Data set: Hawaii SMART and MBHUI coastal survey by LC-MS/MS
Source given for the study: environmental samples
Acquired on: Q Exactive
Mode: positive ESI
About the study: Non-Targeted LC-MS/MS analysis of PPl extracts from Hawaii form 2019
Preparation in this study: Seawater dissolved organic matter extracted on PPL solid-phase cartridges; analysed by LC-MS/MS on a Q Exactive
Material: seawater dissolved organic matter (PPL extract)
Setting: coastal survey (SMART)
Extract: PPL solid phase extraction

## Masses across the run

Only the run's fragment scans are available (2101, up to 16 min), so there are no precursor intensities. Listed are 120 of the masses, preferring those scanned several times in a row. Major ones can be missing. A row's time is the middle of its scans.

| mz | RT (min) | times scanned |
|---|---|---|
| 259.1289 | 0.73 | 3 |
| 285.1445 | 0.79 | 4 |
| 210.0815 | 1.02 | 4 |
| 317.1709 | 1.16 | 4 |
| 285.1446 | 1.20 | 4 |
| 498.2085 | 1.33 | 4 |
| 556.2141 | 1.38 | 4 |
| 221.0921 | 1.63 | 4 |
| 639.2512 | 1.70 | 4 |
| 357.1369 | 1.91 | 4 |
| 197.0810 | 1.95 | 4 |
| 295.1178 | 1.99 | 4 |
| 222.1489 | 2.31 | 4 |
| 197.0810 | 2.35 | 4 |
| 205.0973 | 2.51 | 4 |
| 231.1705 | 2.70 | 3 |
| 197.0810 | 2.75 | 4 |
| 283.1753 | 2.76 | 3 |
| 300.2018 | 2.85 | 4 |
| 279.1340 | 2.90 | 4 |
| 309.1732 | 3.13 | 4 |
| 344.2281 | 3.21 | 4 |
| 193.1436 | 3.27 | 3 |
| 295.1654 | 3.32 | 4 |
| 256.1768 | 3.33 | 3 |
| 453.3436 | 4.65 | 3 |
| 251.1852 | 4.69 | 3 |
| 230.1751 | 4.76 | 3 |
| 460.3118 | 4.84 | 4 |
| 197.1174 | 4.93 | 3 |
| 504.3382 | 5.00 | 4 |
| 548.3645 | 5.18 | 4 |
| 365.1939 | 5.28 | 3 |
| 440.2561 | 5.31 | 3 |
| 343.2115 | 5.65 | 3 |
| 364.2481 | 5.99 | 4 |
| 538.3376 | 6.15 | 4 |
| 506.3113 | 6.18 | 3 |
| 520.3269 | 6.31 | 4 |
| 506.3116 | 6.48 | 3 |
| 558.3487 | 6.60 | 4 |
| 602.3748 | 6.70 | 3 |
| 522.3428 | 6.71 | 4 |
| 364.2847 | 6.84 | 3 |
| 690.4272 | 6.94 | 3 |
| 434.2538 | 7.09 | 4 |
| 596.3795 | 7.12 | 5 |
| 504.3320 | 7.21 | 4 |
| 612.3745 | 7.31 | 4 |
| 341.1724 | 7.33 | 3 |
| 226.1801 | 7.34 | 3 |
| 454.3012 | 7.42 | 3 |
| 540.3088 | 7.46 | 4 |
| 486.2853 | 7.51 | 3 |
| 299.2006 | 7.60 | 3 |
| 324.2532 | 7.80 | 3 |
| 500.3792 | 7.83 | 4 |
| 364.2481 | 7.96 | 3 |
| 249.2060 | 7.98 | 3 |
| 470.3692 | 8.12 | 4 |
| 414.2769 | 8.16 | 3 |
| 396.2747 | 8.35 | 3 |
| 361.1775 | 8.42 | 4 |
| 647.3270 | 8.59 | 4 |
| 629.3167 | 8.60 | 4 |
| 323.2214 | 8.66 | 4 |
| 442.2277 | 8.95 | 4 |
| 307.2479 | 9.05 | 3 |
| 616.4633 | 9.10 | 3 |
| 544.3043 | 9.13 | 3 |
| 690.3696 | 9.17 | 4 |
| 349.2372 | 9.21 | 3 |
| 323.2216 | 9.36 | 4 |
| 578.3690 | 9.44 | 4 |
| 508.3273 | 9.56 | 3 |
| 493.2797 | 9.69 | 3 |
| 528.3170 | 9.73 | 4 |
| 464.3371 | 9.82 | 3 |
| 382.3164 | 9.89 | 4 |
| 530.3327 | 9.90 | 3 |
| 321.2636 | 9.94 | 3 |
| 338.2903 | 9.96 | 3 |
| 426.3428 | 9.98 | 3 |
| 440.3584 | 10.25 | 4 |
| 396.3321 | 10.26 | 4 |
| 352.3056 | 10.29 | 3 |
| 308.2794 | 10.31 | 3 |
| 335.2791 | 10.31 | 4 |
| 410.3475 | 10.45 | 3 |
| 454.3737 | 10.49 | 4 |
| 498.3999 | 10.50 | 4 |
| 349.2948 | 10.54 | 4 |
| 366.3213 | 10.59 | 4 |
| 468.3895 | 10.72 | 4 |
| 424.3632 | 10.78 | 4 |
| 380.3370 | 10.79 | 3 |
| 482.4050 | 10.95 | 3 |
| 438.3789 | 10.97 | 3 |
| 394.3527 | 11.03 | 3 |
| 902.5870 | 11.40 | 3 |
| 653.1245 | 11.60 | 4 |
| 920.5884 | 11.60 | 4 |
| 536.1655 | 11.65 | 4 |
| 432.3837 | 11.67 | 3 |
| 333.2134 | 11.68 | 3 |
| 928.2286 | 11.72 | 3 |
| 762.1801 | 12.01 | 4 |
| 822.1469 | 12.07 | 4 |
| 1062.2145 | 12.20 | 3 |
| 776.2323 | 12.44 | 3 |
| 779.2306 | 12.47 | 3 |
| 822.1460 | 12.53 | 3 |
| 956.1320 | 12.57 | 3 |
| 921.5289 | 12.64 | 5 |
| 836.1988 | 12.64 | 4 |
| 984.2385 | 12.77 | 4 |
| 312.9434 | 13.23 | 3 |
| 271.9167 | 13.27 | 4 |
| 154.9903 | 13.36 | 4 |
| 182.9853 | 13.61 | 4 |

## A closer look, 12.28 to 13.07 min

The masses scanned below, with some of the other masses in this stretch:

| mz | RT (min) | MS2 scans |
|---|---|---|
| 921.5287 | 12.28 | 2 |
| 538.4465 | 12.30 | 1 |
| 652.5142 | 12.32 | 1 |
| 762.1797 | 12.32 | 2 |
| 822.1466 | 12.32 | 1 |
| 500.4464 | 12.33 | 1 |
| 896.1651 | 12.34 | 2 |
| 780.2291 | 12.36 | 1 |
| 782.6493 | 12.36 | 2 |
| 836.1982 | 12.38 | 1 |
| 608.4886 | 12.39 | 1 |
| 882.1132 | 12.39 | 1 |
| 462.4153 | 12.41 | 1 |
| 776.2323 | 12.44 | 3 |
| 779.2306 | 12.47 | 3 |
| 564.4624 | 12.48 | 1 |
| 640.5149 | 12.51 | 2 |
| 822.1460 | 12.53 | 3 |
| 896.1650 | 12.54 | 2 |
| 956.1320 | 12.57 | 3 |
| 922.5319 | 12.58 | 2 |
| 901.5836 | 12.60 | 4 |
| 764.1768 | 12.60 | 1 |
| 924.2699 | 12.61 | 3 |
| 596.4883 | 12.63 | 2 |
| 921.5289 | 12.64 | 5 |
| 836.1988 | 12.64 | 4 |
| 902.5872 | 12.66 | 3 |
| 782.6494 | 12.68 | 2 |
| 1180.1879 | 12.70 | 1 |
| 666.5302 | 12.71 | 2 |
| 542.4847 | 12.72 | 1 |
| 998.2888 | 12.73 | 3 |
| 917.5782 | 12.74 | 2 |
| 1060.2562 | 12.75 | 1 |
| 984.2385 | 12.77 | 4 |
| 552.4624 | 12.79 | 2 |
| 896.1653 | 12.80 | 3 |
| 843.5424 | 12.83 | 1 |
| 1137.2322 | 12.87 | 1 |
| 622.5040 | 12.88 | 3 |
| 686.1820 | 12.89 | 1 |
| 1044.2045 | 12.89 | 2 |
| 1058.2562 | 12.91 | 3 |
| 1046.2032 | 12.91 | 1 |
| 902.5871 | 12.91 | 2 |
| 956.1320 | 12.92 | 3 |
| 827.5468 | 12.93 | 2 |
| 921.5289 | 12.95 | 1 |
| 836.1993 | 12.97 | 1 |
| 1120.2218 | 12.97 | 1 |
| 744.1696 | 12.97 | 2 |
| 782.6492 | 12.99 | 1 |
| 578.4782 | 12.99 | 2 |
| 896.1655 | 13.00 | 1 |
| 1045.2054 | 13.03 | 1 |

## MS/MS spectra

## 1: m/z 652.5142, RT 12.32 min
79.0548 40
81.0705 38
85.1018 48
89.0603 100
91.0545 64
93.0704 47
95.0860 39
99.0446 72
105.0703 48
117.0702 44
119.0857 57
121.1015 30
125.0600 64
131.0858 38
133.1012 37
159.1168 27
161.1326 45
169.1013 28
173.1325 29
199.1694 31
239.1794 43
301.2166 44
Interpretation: Fragments with one fitting formula: 173.1325 C13H17+, 169.1013 C13H13+, 161.1326 C12H17+, 133.1012 C10H13+, 131.0858 C10H11+, 125.0600 C7H9O2+, 121.1015 C9H13+, 119.0857 C9H11+, 117.0702 C9H9+, 105.0703 C8H9+, 99.0446 C5H7O2+, 95.0860 C7H11+, 93.0704 C7H9+, 91.0545 C7H7+, 89.0603 C4H9O2+, 85.1018 C6H13+, 81.0705 C6H9+, 79.0548 C6H7+.

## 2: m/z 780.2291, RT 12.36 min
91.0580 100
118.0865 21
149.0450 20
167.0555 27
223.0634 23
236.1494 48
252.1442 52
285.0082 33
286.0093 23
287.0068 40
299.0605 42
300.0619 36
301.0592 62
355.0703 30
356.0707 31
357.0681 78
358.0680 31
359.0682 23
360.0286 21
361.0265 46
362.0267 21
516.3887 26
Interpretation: Fragments with one fitting formula: 149.0450 C5H9O5+, 118.0865 C5H12NO2+.

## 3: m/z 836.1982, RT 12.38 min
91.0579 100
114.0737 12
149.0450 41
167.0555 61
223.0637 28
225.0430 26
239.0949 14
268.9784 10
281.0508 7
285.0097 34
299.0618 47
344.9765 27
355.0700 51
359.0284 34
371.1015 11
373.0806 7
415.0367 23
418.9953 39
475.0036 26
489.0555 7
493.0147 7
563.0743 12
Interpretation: Reads as siloxane background ion. Confidence 0.95.

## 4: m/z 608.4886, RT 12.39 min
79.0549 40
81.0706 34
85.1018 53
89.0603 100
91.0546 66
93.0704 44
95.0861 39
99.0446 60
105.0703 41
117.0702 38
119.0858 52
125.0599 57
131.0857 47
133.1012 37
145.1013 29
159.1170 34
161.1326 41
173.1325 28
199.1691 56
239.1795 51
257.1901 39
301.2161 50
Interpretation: Fragments with one fitting formula: 173.1325 C13H17+, 161.1326 C12H17+, 159.1170 C12H15+, 145.1013 C11H13+, 133.1012 C10H13+, 131.0857 C10H11+, 125.0599 C7H9O2+, 119.0858 C9H11+, 117.0702 C9H9+, 105.0703 C8H9+, 99.0446 C5H7O2+, 95.0861 C7H11+, 93.0704 C7H9+, 91.0546 C7H7+, 89.0603 C4H9O2+, 85.1018 C6H13+, 81.0706 C6H9+.

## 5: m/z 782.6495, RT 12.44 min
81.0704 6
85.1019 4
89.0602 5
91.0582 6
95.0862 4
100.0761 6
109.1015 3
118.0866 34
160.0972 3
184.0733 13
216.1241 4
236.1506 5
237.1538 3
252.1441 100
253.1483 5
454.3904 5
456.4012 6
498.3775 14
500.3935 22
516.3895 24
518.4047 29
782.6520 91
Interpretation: Best ion formula, uncertain: C46H88NO8+. Confidence 0.65.
Assigned peaks:
- 81.0704 C6H9+
- 95.0862 C7H11+
- 100.0761 C5H10NO+
- 118.0866 C5H12NO2+
- 216.1241 C10H18NO4+
- 236.1506 C10H22NO5+
- 252.1441 C10H22NO6+
- 454.3904 C27H52NO4+
- 516.3895 C28H54NO7+
- 782.6520 precursor

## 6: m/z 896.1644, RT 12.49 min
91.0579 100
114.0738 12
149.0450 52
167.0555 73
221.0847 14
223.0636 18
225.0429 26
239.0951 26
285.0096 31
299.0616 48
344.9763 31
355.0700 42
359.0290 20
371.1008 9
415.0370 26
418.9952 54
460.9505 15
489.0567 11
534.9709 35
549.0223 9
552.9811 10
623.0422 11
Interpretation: Reads as siloxane background ion. A better scan would help confirm this. Confidence 0.93.

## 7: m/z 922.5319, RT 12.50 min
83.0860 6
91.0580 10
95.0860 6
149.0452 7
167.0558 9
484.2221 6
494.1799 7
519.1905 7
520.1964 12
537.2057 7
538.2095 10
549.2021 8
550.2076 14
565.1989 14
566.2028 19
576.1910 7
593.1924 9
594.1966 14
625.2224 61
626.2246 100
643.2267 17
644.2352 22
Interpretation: Fragments with one fitting formula: 149.0452 C5H9O5+, 95.0860 C7H11+, 83.0860 C6H11+.

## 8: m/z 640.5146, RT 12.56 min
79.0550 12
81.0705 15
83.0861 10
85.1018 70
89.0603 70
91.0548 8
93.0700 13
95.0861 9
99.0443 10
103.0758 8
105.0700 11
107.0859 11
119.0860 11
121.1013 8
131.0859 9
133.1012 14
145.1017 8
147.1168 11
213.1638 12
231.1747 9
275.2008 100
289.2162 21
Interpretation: Candidate ion formulas, none certain: C37H70NO7+ 0.89. Assuming C37H70NO7+: assigned product ions: 289.2162 C19H29O2+, 275.2008 C18H27O2+, 231.1747 C16H23O+, 213.1638 C16H21+, 147.1168 C11H15+, 145.1017 C11H13+, 133.1012 C10H13+, 131.0859 C10H11+, 121.1013 C9H13+, 119.0860 C9H11+, 107.0859 C8H11+, 105.0700 C8H9+, 103.0758 C5H11O2+, 99.0443 C5H7O2+, 95.0861 C7H11+, 93.0700 C7H9+, 91.0548 C7H7+, 85.1018 C6H13+, 83.0861 C6H11+, 81.0705 C6H9+, 79.0550 C6H7+.

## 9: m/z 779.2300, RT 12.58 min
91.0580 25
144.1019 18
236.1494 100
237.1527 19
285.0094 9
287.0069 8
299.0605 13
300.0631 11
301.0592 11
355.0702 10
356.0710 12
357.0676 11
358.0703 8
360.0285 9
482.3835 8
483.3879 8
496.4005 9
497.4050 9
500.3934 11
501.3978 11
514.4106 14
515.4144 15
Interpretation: Fragments with one fitting formula: 144.1019 C7H14NO2+.

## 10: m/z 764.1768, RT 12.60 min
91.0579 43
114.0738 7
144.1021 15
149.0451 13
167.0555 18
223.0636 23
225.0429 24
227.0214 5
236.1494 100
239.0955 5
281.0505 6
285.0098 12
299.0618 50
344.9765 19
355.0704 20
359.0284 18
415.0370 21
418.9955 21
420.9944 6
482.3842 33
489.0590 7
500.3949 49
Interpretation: Reads as siloxane background ion. Confidence 0.95.

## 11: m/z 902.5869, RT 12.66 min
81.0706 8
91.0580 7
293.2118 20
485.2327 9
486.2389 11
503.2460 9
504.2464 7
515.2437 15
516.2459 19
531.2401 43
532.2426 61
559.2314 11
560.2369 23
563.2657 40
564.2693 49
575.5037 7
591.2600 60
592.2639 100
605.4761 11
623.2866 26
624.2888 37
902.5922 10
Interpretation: Composition C56H77N4O6+; not identified further. The selected precursor is its M+1 isotope peak.

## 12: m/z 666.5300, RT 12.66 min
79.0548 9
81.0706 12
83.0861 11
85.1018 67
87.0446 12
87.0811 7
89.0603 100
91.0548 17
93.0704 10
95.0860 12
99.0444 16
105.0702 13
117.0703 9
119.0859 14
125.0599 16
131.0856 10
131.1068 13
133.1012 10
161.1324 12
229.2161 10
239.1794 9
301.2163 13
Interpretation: Candidate ion formulas, none certain: C39H72NO7+ 0.89. Assuming C39H72NO7+: assigned product ions: 301.2163 C20H29O2+, 239.1794 C18H23+, 229.2161 C14H29O2+, 161.1324 C12H17+, 133.1012 C10H13+, 131.1068 C7H15O2+, 131.0856 C10H11+, 125.0599 C7H9O2+, 119.0859 C9H11+, 117.0703 C9H9+, 105.0702 C8H9+, 99.0444 C5H7O2+, 95.0860 C7H11+, 93.0704 C7H9+, 91.0548 C7H7+, 87.0811 C5H11O+, 87.0446 C4H7O2+, 85.1018 C6H13+, 83.0861 C6H11+, 81.0706 C6H9+, 79.0548 C6H7+.

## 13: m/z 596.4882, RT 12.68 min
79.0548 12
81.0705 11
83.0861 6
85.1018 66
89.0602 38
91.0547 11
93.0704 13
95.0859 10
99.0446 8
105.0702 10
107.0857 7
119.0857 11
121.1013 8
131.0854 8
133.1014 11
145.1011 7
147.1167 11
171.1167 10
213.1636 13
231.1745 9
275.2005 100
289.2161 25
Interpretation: C35H66NO6+; most likely C35H62O6 as [M+NH4]+. No structure assigned. Confidence 0.78.
Assigned peaks:
- 79.0548 C6H7+
- 81.0705 C6H9+
- 83.0861 C6H11+
- 85.1018 C6H13+
- 91.0547 C7H7+
- 93.0704 C7H9+
- 95.0859 C7H11+
- 99.0446 C5H7O2+
- 105.0702 C8H9+
- 107.0857 C8H11+
- 119.0857 C9H11+
- 121.1013 C9H13+
- 131.0854 C10H11+
- 133.1014 C10H13+
- 145.1011 C11H13+
- 147.1167 C11H15+
- 171.1167 C13H15+
- 213.1636 C16H21+
- 231.1745 C16H23O+
- 275.2005 C18H27O2+
- 289.2161 C19H29O2+

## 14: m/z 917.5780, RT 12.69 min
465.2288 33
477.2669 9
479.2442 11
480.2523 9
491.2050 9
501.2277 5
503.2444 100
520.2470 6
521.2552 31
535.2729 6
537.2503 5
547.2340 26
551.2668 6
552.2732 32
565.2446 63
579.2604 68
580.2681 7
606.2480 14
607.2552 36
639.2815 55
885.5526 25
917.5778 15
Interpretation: Best ion formula, uncertain: C56H77N4O7+. Confidence 0.54.
Assigned peaks:
- 477.2669 C31H33N4O+
- 501.2277 C31H33O6+
- 537.2503 C32H33N4O4+
- 547.2340 C33H31N4O4+
- 551.2668 C33H35N4O4+
- 552.2732 C30H38N3O7+
- 565.2446 C33H33N4O5+
- 579.2604 C34H35N4O5+
- 606.2480 C35H34N4O6+•
- 607.2552 C35H35N4O6+
- 639.2815 C36H39N4O7+
- 885.5526 C55H73N4O6+
- 917.5778 precursor
Candidates for C56H76N4O7 [M+H]+, with the chance of each:
- 27% C=Cc1c(C)c2cc3nc(c4c5nc(cc6[nH]c(cc1[nH]2)c(C)c6CC)C(C)=C5C(=O)OC4(OC)C(=O)OC)C(CCC(=O)OCC=C(C)CCCC(C)CCCC(C)CCCC(C)C)C3C
- 4% C=Cc1c2[nH]c(c1C)C=C1N=C(C(=C(O)C(=O)OC)C3=NC(=CC4=NC(=C2)C(C)=C4CC)C(C)=C3C(=O)OC)C(CCC(=O)OCC=C(C)CCCC(C)CCCC(C)CCCC(C)C)C1C
- 69% something else

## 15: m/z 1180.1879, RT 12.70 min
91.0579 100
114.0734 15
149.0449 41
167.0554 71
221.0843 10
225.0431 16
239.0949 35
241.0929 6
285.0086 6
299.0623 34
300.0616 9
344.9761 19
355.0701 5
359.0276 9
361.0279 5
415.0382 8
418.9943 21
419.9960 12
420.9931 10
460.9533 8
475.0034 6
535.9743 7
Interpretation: Reads as siloxane background ion. Confidence 0.95.

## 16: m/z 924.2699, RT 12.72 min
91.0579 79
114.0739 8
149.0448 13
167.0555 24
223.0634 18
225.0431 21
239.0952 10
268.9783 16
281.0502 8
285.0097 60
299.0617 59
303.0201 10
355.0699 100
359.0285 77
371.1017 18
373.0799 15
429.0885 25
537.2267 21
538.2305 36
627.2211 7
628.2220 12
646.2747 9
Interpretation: Reads as siloxane background ion. Confidence 0.95.

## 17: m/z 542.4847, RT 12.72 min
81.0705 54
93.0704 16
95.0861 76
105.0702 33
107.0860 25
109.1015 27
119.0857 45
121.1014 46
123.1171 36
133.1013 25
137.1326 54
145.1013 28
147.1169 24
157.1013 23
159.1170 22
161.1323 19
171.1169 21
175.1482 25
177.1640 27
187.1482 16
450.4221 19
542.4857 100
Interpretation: Fragments with one fitting formula: 171.1169 C13H15+, 159.1170 C12H15+, 157.1013 C12H13+, 147.1169 C11H15+, 145.1013 C11H13+, 137.1326 C10H17+, 133.1013 C10H13+, 123.1171 C9H15+, 121.1014 C9H13+, 119.0857 C9H11+, 109.1015 C8H13+, 107.0860 C8H11+, 105.0702 C8H9+, 95.0861 C7H11+, 93.0704 C7H9+, 81.0705 C6H9+.

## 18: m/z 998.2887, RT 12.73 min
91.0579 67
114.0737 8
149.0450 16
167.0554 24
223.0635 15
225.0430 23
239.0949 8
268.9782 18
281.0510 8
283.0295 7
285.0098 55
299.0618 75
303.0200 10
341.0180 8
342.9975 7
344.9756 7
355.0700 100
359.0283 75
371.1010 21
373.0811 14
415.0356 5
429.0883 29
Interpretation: Reads as siloxane background ion. Confidence 0.95.

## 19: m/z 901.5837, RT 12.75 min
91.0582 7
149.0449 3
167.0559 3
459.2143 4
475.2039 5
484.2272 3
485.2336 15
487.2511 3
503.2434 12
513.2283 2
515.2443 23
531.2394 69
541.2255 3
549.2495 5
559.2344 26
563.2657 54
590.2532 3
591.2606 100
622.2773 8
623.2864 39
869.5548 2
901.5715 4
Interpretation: C56H77N4O6+; most likely C56H76N4O6 as [M+H]+. No structure assigned. Confidence 0.94.
Assigned peaks:
- 475.2039 C31H27N2O3+
- 503.2434 C31H35O6+
- 531.2394 C33H31N4O3+
- 549.2495 C33H33N4O4+
- 559.2344 C34H31N4O4+
- 563.2657 C34H35N4O4+
- 591.2606 C35H35N4O5+
- 623.2864 C36H39N4O6+

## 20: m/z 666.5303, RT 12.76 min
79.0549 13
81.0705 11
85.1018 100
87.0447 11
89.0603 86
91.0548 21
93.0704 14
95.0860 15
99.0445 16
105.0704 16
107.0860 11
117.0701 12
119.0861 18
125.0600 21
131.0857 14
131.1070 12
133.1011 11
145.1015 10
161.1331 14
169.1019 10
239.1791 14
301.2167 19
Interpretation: Formula only (level 4): ion C39H72NO7+; adduct uncertain.
Assigned peaks:
- 79.0549 C6H7+
- 81.0705 C6H9+
- 85.1018 C6H13+
- 87.0447 C4H7O2+
- 91.0548 C7H7+
- 93.0704 C7H9+
- 95.0860 C7H11+
- 99.0445 C5H7O2+
- 105.0704 C8H9+
- 107.0860 C8H11+
- 117.0701 C9H9+
- 119.0861 C9H11+
- 125.0600 C7H9O2+
- 131.0857 C10H11+
- 131.1070 C7H15O2+
- 133.1011 C10H13+
- 145.1015 C11H13+
- 161.1331 C12H17+
- 169.1019 C13H13+
- 239.1791 C18H23+
- 301.2167 C20H29O2+

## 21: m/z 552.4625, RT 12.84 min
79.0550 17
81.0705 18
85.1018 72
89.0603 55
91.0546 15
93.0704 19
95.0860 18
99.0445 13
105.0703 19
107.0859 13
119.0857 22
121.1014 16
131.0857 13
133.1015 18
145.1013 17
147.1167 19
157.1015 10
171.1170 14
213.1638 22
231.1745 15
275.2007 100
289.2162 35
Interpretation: Best ion formula, uncertain: C33H62NO5+. Confidence 0.77.
Assigned peaks:
- 79.0550 C6H7+
- 81.0705 C6H9+
- 85.1018 C6H13+
- 91.0546 C7H7+
- 93.0704 C7H9+
- 95.0860 C7H11+
- 99.0445 C5H7O2+
- 105.0703 C8H9+
- 107.0859 C8H11+
- 119.0857 C9H11+
- 121.1014 C9H13+
- 131.0857 C10H11+
- 133.1015 C10H13+
- 145.1013 C11H13+
- 147.1167 C11H15+
- 157.1015 C12H13+
- 171.1170 C13H15+
- 213.1638 C16H21+
- 231.1745 C16H23O+
- 275.2007 C18H27O2+
- 289.2162 C19H29O2+

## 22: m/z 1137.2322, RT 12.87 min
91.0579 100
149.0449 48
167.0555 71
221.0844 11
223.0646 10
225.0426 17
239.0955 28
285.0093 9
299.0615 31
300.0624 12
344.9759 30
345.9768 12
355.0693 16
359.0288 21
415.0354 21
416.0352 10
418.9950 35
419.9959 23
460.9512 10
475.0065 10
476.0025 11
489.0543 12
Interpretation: Reads as siloxane background ion. Confidence 0.95.

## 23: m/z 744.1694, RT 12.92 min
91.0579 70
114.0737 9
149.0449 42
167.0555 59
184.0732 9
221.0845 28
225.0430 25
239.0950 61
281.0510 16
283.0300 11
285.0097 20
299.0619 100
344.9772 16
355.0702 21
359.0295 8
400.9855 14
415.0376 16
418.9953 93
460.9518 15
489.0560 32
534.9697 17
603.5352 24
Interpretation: Fragments with one fitting formula: 149.0449 C5H9O5+.

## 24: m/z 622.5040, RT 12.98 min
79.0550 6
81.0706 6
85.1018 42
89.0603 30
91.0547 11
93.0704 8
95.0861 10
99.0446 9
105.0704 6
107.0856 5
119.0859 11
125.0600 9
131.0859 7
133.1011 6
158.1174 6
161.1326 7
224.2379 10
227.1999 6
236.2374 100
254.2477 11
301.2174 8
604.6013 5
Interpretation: Best ion formula, uncertain: C37H68NO6+. A better scan would help confirm this. Confidence 0.80.
Assigned peaks:
- 79.0550 C6H7+
- 81.0706 C6H9+
- 85.1018 C6H13+
- 91.0547 C7H7+
- 93.0704 C7H9+
- 95.0861 C7H11+
- 99.0446 C5H7O2+
- 105.0704 C8H9+
- 107.0856 C8H11+
- 119.0859 C9H11+
- 125.0600 C7H9O2+
- 131.0859 C10H11+
- 133.1011 C10H13+
- 158.1174 C8H16NO2+
- 161.1326 C12H17+
- 224.2379 C15H30N+
- 236.2374 C16H30N+
- 254.2477 C16H32NO+
- 301.2174 C20H29O2+

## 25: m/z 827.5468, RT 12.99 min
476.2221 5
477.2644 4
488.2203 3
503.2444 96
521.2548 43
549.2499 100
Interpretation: Best ion formula, uncertain: C53H71N4O4+. Confidence 0.66.
Assigned peaks:
- 503.2444 C32H31N4O2+
- 521.2548 C32H33N4O3+
- 549.2499 C33H33N4O4+
Candidates for C53H70N4O4 [M+H]+, with the chance of each:
- 8% C=Cc1c(C)c2cc3nc(c4c5[nH]c(cc6nc(cc1[nH]2)C(C)=C6CC)c(C)c5C(=O)C4=O)C(CCC(=O)OCC=C(C)CCCC(C)CCCC(C)CCCC(C)C)C3C (in silico)
- 7% C=Cc1c(C)c2cc3nc(c4c5[nH]c(cc6nc(cc1[nH]2)C(C=O)=C6CC)c(C)c5C(=O)C4)C(CCC(=O)OCC=C(C)CCCC(C)CCCC(C)CCCC(C)C)C3C (in silico)
- 85% something else

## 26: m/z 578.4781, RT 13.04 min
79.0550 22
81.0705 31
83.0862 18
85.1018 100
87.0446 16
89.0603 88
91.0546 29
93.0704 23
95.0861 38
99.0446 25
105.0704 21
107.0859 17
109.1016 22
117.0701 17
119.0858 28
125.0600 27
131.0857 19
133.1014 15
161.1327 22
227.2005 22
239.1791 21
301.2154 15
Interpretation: Best ion formula, uncertain: C35H64NO5+.
Assigned peaks:
- 79.0550 C6H7+
- 81.0705 C6H9+
- 83.0862 C6H11+
- 85.1018 C6H13+
- 87.0446 C4H7O2+
- 91.0546 C7H7+
- 93.0704 C7H9+
- 95.0861 C7H11+
- 99.0446 C5H7O2+
- 105.0704 C8H9+
- 107.0859 C8H11+
- 109.1016 C8H13+
- 117.0701 C9H9+
- 119.0858 C9H11+
- 125.0600 C7H9O2+
- 131.0857 C10H11+
- 133.1014 C10H13+
- 161.1327 C12H17+
- 227.2005 C14H27O2+
- 239.1791 C18H23+

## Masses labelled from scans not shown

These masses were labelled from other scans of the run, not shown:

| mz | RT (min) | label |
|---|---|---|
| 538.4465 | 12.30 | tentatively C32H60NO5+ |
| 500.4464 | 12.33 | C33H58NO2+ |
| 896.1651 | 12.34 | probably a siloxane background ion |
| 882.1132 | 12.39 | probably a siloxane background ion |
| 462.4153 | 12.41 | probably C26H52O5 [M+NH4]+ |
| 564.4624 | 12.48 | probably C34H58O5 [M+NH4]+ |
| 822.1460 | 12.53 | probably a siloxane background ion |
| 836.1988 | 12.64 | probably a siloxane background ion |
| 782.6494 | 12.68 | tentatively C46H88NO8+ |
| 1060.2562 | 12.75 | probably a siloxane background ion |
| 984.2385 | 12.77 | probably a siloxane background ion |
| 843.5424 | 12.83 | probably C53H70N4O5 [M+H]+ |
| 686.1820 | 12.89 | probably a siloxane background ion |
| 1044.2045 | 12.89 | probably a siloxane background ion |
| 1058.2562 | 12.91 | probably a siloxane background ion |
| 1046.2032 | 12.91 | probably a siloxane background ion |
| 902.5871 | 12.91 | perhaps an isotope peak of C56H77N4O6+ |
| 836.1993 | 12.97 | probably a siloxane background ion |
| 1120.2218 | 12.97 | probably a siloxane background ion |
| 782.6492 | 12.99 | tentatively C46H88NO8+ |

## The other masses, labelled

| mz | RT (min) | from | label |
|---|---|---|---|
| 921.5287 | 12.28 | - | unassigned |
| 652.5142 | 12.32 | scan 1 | unassigned |
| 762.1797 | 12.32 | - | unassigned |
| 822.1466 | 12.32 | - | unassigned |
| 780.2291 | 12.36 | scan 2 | unassigned |
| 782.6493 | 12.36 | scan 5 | tentatively C46H88NO8+ |
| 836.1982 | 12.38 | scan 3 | probably a siloxane background ion |
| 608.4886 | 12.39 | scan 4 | unassigned |
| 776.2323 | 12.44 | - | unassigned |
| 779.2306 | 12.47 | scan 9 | unassigned |
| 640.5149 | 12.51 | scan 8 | unassigned |
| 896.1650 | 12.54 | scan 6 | probably a siloxane background ion |
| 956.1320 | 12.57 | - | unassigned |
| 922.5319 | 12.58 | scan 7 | unassigned |
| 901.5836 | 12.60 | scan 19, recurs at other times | probably C56H76N4O6 [M+H]+ (perhaps background, or a peak's tail) |
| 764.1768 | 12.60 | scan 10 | probably a siloxane background ion |
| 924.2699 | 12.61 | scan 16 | probably a siloxane background ion |
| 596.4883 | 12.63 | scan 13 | probably C35H62O6 [M+NH4]+ |
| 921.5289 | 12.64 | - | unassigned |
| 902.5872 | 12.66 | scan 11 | perhaps an isotope peak of C56H77N4O6+ |
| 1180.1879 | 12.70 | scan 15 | probably a siloxane background ion |
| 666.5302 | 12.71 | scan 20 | C39H72NO7+ |
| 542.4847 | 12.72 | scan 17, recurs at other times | unassigned (perhaps background, or a peak's tail) |
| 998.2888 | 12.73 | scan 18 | probably a siloxane background ion |
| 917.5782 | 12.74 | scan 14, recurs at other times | tentatively C56H77N4O7+ (perhaps background, or a peak's tail) |
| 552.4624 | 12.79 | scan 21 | tentatively C33H62NO5+ |
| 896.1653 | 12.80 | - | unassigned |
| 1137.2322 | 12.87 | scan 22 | probably a siloxane background ion |
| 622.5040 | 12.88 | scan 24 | tentatively C37H68NO6+ |
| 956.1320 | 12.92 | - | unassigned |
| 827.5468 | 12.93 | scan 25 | tentatively C53H71N4O4+ |
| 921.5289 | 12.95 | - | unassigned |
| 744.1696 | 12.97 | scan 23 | unassigned |
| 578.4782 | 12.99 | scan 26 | tentatively C35H64NO5+ |
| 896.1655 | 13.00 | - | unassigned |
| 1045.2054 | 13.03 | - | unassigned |